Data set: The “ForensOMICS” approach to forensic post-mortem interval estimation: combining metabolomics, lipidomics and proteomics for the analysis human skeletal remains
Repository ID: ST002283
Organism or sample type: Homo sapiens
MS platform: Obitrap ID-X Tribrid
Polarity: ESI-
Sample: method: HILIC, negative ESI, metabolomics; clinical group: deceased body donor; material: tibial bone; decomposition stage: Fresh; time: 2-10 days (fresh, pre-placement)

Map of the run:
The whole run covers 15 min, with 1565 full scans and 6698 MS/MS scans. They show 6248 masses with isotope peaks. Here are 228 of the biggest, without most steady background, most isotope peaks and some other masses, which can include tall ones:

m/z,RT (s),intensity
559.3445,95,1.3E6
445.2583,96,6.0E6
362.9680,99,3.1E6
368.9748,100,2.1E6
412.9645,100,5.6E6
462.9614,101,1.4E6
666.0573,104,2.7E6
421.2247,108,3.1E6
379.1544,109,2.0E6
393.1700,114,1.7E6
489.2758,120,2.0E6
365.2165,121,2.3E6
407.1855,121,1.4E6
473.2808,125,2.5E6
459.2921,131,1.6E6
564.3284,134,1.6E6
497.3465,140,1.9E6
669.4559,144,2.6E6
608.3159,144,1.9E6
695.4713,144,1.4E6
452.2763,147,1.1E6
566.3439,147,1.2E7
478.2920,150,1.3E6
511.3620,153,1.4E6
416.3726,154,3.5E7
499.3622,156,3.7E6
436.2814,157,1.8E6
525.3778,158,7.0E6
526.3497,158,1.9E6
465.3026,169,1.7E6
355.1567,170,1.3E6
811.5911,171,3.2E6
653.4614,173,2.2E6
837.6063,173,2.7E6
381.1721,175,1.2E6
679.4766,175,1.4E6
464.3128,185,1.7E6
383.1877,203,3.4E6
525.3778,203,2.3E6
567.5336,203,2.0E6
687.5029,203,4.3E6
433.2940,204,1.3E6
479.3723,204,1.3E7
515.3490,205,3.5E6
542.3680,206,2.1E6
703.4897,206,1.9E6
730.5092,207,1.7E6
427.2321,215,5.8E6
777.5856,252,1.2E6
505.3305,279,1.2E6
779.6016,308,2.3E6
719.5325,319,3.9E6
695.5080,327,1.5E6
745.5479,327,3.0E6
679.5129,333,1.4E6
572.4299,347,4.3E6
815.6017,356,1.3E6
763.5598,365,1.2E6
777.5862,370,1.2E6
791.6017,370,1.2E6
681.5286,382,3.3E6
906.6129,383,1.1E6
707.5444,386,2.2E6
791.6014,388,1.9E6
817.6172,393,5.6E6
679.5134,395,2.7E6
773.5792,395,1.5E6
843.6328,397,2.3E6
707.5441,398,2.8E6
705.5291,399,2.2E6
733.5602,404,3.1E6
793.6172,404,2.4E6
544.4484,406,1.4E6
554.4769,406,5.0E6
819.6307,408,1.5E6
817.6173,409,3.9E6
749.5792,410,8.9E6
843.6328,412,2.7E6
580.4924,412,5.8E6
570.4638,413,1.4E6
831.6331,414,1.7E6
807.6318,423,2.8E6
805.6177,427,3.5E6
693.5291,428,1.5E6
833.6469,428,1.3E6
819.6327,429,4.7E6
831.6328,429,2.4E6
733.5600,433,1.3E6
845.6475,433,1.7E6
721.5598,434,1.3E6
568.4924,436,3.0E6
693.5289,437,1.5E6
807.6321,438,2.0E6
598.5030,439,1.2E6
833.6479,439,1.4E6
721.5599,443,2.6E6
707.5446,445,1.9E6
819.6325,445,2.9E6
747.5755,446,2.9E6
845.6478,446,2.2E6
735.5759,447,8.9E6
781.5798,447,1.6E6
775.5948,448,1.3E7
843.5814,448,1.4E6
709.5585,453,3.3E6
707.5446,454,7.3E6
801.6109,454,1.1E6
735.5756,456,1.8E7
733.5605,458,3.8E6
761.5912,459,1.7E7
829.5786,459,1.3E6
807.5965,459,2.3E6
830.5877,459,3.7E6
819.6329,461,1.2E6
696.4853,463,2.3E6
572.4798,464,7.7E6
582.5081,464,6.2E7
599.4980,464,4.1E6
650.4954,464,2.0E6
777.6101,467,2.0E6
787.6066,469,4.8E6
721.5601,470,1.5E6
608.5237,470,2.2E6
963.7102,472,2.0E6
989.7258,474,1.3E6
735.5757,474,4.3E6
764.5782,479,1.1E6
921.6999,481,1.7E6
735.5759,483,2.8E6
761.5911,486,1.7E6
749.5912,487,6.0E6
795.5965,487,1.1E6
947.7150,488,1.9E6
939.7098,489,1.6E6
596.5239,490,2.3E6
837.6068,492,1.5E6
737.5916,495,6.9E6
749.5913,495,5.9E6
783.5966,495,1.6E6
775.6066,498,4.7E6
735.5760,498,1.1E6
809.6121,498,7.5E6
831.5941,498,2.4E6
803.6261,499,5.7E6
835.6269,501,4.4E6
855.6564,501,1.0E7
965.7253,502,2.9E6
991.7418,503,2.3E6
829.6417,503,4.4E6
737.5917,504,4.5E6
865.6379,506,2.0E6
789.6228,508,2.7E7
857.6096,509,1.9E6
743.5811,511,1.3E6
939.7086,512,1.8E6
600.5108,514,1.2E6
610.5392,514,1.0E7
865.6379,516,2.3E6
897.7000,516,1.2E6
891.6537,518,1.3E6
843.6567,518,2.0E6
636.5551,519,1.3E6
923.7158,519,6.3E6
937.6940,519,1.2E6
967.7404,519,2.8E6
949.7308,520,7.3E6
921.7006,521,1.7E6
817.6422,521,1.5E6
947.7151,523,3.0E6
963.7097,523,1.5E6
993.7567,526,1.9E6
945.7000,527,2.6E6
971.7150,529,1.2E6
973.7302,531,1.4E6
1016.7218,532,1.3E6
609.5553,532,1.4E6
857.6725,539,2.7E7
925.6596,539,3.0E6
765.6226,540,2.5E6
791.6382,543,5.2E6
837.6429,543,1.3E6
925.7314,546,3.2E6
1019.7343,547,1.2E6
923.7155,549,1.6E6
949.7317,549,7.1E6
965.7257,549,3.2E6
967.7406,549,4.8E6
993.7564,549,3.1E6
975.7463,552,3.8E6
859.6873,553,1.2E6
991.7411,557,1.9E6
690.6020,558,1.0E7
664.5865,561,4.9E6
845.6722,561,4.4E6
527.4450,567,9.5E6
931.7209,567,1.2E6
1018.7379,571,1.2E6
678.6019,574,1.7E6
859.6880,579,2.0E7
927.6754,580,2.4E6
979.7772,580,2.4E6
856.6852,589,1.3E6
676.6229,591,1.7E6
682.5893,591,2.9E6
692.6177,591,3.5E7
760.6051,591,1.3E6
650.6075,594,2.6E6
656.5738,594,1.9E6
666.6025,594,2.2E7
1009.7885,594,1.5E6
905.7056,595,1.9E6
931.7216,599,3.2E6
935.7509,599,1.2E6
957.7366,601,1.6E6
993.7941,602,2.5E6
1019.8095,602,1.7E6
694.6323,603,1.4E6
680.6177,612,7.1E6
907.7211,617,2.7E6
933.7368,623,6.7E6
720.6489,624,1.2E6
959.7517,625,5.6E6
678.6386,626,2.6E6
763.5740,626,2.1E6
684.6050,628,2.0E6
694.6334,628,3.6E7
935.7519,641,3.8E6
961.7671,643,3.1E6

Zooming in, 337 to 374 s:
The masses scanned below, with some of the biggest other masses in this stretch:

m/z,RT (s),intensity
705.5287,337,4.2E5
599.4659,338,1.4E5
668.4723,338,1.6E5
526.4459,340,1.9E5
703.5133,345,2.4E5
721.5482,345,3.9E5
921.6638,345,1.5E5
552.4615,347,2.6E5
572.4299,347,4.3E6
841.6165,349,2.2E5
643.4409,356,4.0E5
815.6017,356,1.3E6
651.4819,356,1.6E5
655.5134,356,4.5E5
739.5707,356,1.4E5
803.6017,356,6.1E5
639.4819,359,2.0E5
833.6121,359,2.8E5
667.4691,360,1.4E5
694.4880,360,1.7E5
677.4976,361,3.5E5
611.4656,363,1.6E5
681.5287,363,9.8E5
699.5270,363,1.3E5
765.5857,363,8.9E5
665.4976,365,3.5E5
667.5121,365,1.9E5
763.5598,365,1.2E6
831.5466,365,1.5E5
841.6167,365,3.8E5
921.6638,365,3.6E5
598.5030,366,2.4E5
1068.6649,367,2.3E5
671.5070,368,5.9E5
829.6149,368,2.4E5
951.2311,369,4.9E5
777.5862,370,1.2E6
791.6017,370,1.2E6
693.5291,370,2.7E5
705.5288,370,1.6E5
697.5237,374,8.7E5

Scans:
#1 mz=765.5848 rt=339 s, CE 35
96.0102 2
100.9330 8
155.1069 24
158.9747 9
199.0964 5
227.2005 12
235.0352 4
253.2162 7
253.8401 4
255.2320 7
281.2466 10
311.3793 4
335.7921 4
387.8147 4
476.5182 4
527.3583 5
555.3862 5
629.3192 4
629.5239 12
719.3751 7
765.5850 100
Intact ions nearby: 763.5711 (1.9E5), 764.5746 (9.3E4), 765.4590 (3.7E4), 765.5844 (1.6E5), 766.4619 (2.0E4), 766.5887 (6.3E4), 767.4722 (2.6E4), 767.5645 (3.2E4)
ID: Tentative composition C45H81O9-.
Annotated peaks:
  m/z 155.1069 C9H15O2-
  m/z 199.0964 C10H15O4-
  m/z 227.2005 C14H27O2-
  m/z 253.2162 C16H29O2-
  m/z 255.2320 C16H31O2-
  m/z 281.2466 C18H33O2-
  m/z 555.3862 C31H55O8-
  m/z 765.5850 C45H81O9- precursor

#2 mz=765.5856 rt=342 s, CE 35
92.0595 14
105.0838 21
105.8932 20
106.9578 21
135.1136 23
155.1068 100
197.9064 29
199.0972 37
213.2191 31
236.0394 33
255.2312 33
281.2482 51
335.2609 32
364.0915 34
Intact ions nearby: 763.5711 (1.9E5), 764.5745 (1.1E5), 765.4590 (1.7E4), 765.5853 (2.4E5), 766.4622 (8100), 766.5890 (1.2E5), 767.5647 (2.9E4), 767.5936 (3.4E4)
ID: Tentative composition C45H81O9-. A better scan would help confirm this.

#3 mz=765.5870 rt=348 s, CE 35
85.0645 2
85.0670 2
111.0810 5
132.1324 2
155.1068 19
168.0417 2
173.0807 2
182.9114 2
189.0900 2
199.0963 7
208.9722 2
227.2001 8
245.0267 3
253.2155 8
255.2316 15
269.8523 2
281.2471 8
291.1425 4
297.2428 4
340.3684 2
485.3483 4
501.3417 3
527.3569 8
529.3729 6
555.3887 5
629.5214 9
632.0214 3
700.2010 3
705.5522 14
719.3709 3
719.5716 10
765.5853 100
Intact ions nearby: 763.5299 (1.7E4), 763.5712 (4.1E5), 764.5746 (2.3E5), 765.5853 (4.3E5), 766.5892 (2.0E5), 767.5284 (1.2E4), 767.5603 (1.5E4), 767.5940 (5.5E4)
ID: Tentative composition C45H81O9-.
Annotated peaks:
  m/z 85.0645 C5H9O-
  m/z 111.0810 C7H11O-
  m/z 155.1068 C9H15O2-
  m/z 168.0417 C8H8O4-•
  m/z 173.0807 C8H13O4-
  m/z 199.0963 C10H15O4-
  m/z 227.2001 C14H27O2-
  m/z 253.2155 C16H29O2-
  m/z 255.2316 C16H31O2-
  m/z 281.2471 C18H33O2-
  m/z 291.1425 C13H23O7-
  m/z 297.2428 C18H33O3-
  m/z 501.3417 C27H49O8-
  m/z 527.3569 C29H51O8-
  m/z 529.3729 C29H53O8-
  m/z 555.3887 C31H55O8-
  m/z 765.5853 C45H81O9- precursor

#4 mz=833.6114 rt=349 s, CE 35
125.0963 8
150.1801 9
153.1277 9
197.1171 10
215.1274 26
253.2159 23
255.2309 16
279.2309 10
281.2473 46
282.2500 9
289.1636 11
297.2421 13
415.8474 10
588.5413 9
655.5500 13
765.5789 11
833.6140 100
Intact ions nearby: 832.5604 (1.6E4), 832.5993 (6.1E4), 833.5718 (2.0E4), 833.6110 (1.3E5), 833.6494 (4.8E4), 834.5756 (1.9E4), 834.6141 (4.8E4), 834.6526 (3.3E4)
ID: No formula scored well. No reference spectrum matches.

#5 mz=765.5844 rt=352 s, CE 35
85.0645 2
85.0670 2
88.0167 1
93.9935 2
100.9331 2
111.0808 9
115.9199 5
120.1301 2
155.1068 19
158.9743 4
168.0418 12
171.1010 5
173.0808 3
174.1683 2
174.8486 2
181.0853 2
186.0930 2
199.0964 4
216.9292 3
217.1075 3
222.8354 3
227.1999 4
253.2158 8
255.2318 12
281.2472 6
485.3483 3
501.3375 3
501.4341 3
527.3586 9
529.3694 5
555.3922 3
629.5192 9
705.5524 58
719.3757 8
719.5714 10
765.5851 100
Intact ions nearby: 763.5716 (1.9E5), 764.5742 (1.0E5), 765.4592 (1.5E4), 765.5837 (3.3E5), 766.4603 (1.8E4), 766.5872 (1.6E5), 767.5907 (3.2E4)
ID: Tentative composition C45H81O9-. A better scan would help confirm this.

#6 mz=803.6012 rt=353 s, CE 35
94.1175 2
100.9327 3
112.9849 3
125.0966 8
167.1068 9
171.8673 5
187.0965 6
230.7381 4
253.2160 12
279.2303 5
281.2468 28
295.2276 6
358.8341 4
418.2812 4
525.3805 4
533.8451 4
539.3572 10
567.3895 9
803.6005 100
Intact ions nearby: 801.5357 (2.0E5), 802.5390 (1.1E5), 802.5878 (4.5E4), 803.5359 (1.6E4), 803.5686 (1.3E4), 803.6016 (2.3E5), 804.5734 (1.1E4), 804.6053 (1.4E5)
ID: Tentative composition C48H83O9-.
Annotated peaks:
  m/z 125.0966 C8H13O-
  m/z 167.1068 C10H15O2-
  m/z 187.0965 C9H15O4-
  m/z 253.2160 C16H29O2-
  m/z 281.2468 C18H33O2-
  m/z 539.3572 C30H51O8-
  m/z 803.6005 C48H83O9- precursor

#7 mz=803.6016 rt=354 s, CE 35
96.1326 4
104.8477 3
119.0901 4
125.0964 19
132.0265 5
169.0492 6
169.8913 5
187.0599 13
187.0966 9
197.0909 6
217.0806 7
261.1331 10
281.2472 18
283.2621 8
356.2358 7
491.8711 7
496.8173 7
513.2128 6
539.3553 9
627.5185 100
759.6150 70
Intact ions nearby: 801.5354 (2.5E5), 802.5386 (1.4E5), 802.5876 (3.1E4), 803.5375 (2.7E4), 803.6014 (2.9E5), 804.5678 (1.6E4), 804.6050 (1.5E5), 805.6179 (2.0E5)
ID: Tentative composition C48H83O9-.
Annotated peaks:
  m/z 125.0964 C8H13O-
  m/z 169.0492 C8H9O4-
  m/z 187.0599 C8H11O5-
  m/z 187.0966 C9H15O4-
  m/z 261.1331 C12H21O6-
  m/z 281.2472 C18H33O2-
  m/z 283.2621 C18H35O2-
  m/z 539.3553 C30H51O8-
  m/z 627.5185 C37H71O7-

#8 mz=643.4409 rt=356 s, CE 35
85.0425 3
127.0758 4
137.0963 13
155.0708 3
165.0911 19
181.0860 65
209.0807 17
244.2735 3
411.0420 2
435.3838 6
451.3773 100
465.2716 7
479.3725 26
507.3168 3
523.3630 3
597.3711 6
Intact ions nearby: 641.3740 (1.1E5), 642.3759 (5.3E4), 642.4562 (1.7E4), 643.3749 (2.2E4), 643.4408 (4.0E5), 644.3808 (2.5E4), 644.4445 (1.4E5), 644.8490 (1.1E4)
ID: Tentative composition C35H63O10-. Estimated probability 0.61.
Annotated peaks:
  m/z 127.0758 C7H11O2-
  m/z 137.0963 C9H13O-
  m/z 165.0911 C10H13O2-
  m/z 181.0860 C10H13O3-
  m/z 209.0807 C11H13O4-
  m/z 451.3773 C28H51O4-
  m/z 479.3725 C29H51O5-

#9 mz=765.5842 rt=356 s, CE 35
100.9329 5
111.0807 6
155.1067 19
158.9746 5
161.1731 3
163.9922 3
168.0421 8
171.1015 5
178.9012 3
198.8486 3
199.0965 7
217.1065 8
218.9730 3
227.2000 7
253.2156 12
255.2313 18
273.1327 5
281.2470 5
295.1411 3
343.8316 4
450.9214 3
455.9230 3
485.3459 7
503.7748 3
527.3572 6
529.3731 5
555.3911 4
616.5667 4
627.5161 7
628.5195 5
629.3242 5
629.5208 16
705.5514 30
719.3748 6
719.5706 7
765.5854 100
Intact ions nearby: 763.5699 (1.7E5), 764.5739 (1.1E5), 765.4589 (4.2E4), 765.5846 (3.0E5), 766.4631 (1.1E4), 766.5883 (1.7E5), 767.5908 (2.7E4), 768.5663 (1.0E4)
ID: Tentative composition C45H81O9-. A better scan would help confirm this. Estimated probability 0.77.
Annotated peaks:
  m/z 111.0807 C7H11O-
  m/z 155.1067 C9H15O2-
  m/z 168.0421 C8H8O4-•
  m/z 171.1015 C9H15O3-
  m/z 199.0965 C10H15O4-
  m/z 217.1065 C10H17O5-
  m/z 227.2000 C14H27O2-
  m/z 253.2156 C16H29O2-
  m/z 255.2313 C16H31O2-
  m/z 273.1327 C13H21O6-
  m/z 281.2470 C18H33O2-
  m/z 485.3459 C27H49O7-
  m/z 527.3572 C29H51O8-
  m/z 529.3731 C29H53O8-
  m/z 627.5161 C37H71O7-
  m/z 628.5195 C44H68O2-•
  m/z 765.5854 C45H81O9- precursor

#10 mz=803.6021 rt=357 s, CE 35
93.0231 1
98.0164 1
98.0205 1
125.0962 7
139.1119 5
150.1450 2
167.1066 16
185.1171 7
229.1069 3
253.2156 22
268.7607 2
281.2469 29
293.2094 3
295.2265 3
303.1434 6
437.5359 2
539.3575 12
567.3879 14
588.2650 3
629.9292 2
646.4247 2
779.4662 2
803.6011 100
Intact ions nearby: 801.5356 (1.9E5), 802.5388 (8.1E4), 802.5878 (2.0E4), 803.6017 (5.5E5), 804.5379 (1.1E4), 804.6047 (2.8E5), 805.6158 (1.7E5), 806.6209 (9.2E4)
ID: Tentative composition C48H83O9-.
Annotated peaks:
  m/z 125.0962 C8H13O-
  m/z 139.1119 C9H15O-
  m/z 167.1066 C10H15O2-
  m/z 185.1171 C10H17O3-
  m/z 229.1069 C11H17O5-
  m/z 253.2156 C16H29O2-
  m/z 281.2469 C18H33O2-
  m/z 295.2265 C18H31O3-
  m/z 303.1434 C14H23O7-
  m/z 539.3575 C30H51O8-
  m/z 567.3879 C32H55O8-
  m/z 803.6011 C48H83O9- precursor

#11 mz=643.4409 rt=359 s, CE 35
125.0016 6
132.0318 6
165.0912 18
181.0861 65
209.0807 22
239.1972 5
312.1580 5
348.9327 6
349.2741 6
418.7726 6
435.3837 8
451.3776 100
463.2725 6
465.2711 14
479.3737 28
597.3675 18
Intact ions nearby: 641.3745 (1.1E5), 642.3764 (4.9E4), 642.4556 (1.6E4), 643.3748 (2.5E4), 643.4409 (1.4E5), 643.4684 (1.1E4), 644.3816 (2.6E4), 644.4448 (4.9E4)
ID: Tentative composition C35H63O10-. Estimated probability 0.61.
Annotated peaks:
  m/z 165.0912 C10H13O2-
  m/z 181.0861 C10H13O3-
  m/z 209.0807 C11H13O4-
  m/z 451.3776 C28H51O4-

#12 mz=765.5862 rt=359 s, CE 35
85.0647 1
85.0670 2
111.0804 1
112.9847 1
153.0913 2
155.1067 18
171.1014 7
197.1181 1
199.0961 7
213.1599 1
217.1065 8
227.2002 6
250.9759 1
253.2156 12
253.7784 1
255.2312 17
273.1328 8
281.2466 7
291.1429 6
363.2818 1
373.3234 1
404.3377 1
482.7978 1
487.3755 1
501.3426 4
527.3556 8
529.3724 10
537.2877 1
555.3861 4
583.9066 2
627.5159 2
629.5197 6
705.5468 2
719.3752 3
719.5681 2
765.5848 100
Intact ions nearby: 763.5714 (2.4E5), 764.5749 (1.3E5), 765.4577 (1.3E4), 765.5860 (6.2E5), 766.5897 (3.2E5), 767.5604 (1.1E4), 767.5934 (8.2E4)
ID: Tentative composition C45H81O9-.
Annotated peaks:
  m/z 85.0647 C5H9O-
  m/z 111.0804 C7H11O-
  m/z 153.0913 C9H13O2-
  m/z 155.1067 C9H15O2-
  m/z 171.1014 C9H15O3-
  m/z 197.1181 C11H17O3-
  m/z 199.0961 C10H15O4-
  m/z 217.1065 C10H17O5-
  m/z 227.2002 C14H27O2-
  m/z 253.2156 C16H29O2-
  m/z 255.2312 C16H31O2-
  m/z 273.1328 C13H21O6-
  m/z 281.2466 C18H33O2-
  m/z 291.1429 C13H23O7-
  m/z 487.3755 C31H51O4-
  m/z 527.3556 C29H51O8-
  m/z 529.3724 C29H53O8-
  m/z 555.3861 C31H55O8-
  m/z 627.5159 C37H71O7-
  m/z 765.5848 C45H81O9- precursor

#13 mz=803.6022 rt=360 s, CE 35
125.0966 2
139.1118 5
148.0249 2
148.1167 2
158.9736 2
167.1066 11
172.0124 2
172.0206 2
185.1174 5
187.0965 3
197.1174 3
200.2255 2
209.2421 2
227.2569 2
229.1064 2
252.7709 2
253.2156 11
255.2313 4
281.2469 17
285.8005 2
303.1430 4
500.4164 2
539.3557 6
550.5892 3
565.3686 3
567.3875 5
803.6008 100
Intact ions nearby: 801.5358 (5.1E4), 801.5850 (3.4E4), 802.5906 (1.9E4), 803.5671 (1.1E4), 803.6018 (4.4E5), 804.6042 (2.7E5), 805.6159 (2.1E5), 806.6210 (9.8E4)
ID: Tentative composition C48H83O9-.
Annotated peaks:
  m/z 125.0966 C8H13O-
  m/z 139.1118 C9H15O-
  m/z 167.1066 C10H15O2-
  m/z 185.1174 C10H17O3-
  m/z 187.0965 C9H15O4-
  m/z 197.1174 C11H17O3-
  m/z 229.1064 C11H17O5-
  m/z 253.2156 C16H29O2-
  m/z 255.2313 C16H31O2-
  m/z 281.2469 C18H33O2-
  m/z 303.1430 C14H23O7-
  m/z 539.3557 C30H51O8-
  m/z 567.3875 C32H55O8-
  m/z 803.6008 C48H83O9- precursor

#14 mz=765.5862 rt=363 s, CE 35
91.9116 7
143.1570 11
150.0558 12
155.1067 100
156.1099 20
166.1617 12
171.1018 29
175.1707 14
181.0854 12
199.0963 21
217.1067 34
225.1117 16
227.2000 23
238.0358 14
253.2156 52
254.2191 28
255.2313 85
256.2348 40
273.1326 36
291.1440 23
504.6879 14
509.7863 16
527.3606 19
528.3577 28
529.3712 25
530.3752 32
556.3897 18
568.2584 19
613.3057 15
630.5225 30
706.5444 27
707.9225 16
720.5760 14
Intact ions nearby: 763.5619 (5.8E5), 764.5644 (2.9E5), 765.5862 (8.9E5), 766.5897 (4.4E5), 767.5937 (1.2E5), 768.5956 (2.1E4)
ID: Tentative composition C45H81O9-. Estimated probability 0.80.
Annotated peaks:
  m/z 155.1067 C9H15O2-
  m/z 171.1018 C9H15O3-
  m/z 181.0854 C10H13O3-
  m/z 199.0963 C10H15O4-
  m/z 217.1067 C10H17O5-
  m/z 225.1117 C12H17O4-
  m/z 227.2000 C14H27O2-
  m/z 253.2156 C16H29O2-
  m/z 255.2313 C16H31O2-
  m/z 273.1326 C13H21O6-
  m/z 291.1440 C13H23O7-
  m/z 529.3712 C29H53O8-

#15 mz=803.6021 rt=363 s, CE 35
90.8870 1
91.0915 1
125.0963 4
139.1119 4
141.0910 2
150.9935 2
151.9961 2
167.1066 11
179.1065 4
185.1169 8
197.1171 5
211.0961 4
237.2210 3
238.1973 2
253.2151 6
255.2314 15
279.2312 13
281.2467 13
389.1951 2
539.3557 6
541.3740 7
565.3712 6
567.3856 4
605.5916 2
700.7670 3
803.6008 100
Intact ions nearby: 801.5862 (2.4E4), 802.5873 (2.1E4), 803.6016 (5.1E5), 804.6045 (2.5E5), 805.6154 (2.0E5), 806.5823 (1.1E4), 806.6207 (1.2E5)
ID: Tentative composition C48H83O9-.
Annotated peaks:
  m/z 125.0963 C8H13O-
  m/z 139.1119 C9H15O-
  m/z 141.0910 C8H13O2-
  m/z 167.1066 C10H15O2-
  m/z 179.1065 C11H15O2-
  m/z 185.1169 C10H17O3-
  m/z 197.1171 C11H17O3-
  m/z 211.0961 C11H15O4-
  m/z 237.2210 C16H29O-
  m/z 253.2151 C16H29O2-
  m/z 255.2314 C16H31O2-
  m/z 279.2312 C18H31O2-
  m/z 281.2467 C18H33O2-
  m/z 389.1951 C22H29O6-
  m/z 539.3557 C30H51O8-
  m/z 565.3712 C32H53O8-
  m/z 567.3856 C32H55O8-
  m/z 803.6008 C48H83O9- precursor

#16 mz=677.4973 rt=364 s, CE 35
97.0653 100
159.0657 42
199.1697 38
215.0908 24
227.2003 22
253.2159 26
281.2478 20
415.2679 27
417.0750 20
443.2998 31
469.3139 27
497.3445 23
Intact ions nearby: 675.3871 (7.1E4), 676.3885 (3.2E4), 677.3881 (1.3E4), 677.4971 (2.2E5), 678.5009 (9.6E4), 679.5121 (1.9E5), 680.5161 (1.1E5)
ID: Tentative composition C40H69O8-. Estimated probability 0.69.
Annotated peaks:
  m/z 97.0653 C6H9O-
  m/z 159.0657 C7H11O4-
  m/z 199.1697 C12H23O2-
  m/z 215.0908 C10H15O5-
  m/z 227.2003 C14H27O2-
  m/z 253.2159 C16H29O2-
  m/z 281.2478 C18H33O2-
  m/z 415.2679 C22H39O7-
  m/z 443.2998 C24H43O7-
  m/z 469.3139 C26H45O7-
  m/z 497.3445 C28H49O7-

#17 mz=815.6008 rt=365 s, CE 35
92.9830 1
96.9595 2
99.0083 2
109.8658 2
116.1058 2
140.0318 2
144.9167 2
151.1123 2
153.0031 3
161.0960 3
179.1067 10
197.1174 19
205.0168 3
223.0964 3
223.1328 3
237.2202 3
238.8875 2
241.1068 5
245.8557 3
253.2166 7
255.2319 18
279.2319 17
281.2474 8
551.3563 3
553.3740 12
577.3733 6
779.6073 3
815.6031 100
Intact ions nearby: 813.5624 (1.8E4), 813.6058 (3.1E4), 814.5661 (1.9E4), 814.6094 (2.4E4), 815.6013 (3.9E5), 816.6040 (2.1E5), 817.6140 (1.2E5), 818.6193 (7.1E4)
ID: No formula scored well. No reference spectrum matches.

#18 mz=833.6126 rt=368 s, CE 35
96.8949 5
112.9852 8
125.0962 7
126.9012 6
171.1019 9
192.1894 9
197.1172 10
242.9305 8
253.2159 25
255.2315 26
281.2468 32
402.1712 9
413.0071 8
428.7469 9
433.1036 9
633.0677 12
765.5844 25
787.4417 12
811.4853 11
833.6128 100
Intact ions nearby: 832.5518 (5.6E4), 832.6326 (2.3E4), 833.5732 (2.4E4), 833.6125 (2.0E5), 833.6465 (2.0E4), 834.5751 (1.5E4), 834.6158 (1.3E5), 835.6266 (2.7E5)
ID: No formula scored well. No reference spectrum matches.

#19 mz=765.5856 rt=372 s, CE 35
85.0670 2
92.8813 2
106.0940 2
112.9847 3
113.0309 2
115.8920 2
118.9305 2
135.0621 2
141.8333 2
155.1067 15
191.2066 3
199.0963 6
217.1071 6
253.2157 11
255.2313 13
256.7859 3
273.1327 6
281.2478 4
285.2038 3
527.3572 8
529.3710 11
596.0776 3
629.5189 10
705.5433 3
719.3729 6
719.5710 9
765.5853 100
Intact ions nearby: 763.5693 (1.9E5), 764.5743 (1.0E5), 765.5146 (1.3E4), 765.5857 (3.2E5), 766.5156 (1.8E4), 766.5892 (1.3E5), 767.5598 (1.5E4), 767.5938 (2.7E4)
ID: Tentative composition C45H81O9-.
Annotated peaks:
  m/z 155.1067 C9H15O2-
  m/z 199.0963 C10H15O4-
  m/z 217.1071 C10H17O5-
  m/z 253.2157 C16H29O2-
  m/z 255.2313 C16H31O2-
  m/z 273.1327 C13H21O6-
  m/z 281.2478 C18H33O2-
  m/z 527.3572 C29H51O8-
  m/z 529.3710 C29H53O8-
  m/z 765.5853 C45H81O9- precursor

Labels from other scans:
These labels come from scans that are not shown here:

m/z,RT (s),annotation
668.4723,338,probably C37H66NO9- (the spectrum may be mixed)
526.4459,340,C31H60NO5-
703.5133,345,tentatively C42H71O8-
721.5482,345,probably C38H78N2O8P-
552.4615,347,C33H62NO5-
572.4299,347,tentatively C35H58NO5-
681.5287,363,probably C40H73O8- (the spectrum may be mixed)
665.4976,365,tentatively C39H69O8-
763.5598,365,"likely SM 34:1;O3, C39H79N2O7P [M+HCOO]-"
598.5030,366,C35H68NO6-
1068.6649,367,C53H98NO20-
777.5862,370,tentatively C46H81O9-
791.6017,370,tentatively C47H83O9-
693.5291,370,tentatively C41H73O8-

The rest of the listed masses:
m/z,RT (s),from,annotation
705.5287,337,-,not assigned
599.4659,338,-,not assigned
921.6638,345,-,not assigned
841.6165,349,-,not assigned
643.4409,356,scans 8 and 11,tentatively C35H63O10-
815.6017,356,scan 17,not assigned
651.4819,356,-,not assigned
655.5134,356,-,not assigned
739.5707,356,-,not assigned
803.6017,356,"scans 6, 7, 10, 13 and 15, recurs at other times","tentatively C48H83O9- (perhaps background, or a peak's tail)"
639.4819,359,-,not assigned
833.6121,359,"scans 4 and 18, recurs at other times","not assigned (perhaps background, or a peak's tail)"
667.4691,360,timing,probably [M+Cl]- of the molecule that gives 677.4976 (tentatively C39H68O6)
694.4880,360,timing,probably [M+NO3]- of the molecule that gives 677.4976 (tentatively C39H68O6)
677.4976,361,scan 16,"tentatively C40H69O8-, which with 667.4691 and 694.4880 fits [M+HCOO]- of C39H68O6"
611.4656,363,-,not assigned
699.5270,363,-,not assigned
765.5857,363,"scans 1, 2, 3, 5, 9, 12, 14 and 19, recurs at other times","tentatively C45H81O9- (perhaps background, or a peak's tail)"
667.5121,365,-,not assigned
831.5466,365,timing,probably [M+HCOO+HCOONa]- of the molecule that gives 763.5598 (likely SM 34:1;O3)
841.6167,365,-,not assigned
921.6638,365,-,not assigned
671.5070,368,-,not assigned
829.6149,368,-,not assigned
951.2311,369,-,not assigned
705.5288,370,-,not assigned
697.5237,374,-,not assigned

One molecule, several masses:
- At 361 s, 3 masses probably come from one molecule, C39H68O6: 677.4976 [M+HCOO]-, 667.4691 [M+Cl]- and 694.4880 [M+NO3]-.
- At 365 s, 2 masses probably come from one molecule, likely SM 34:1;O3 (C39H79N2O7P): 763.5598 [M+HCOO]- and 831.5466 [M+HCOO+HCOONa]-.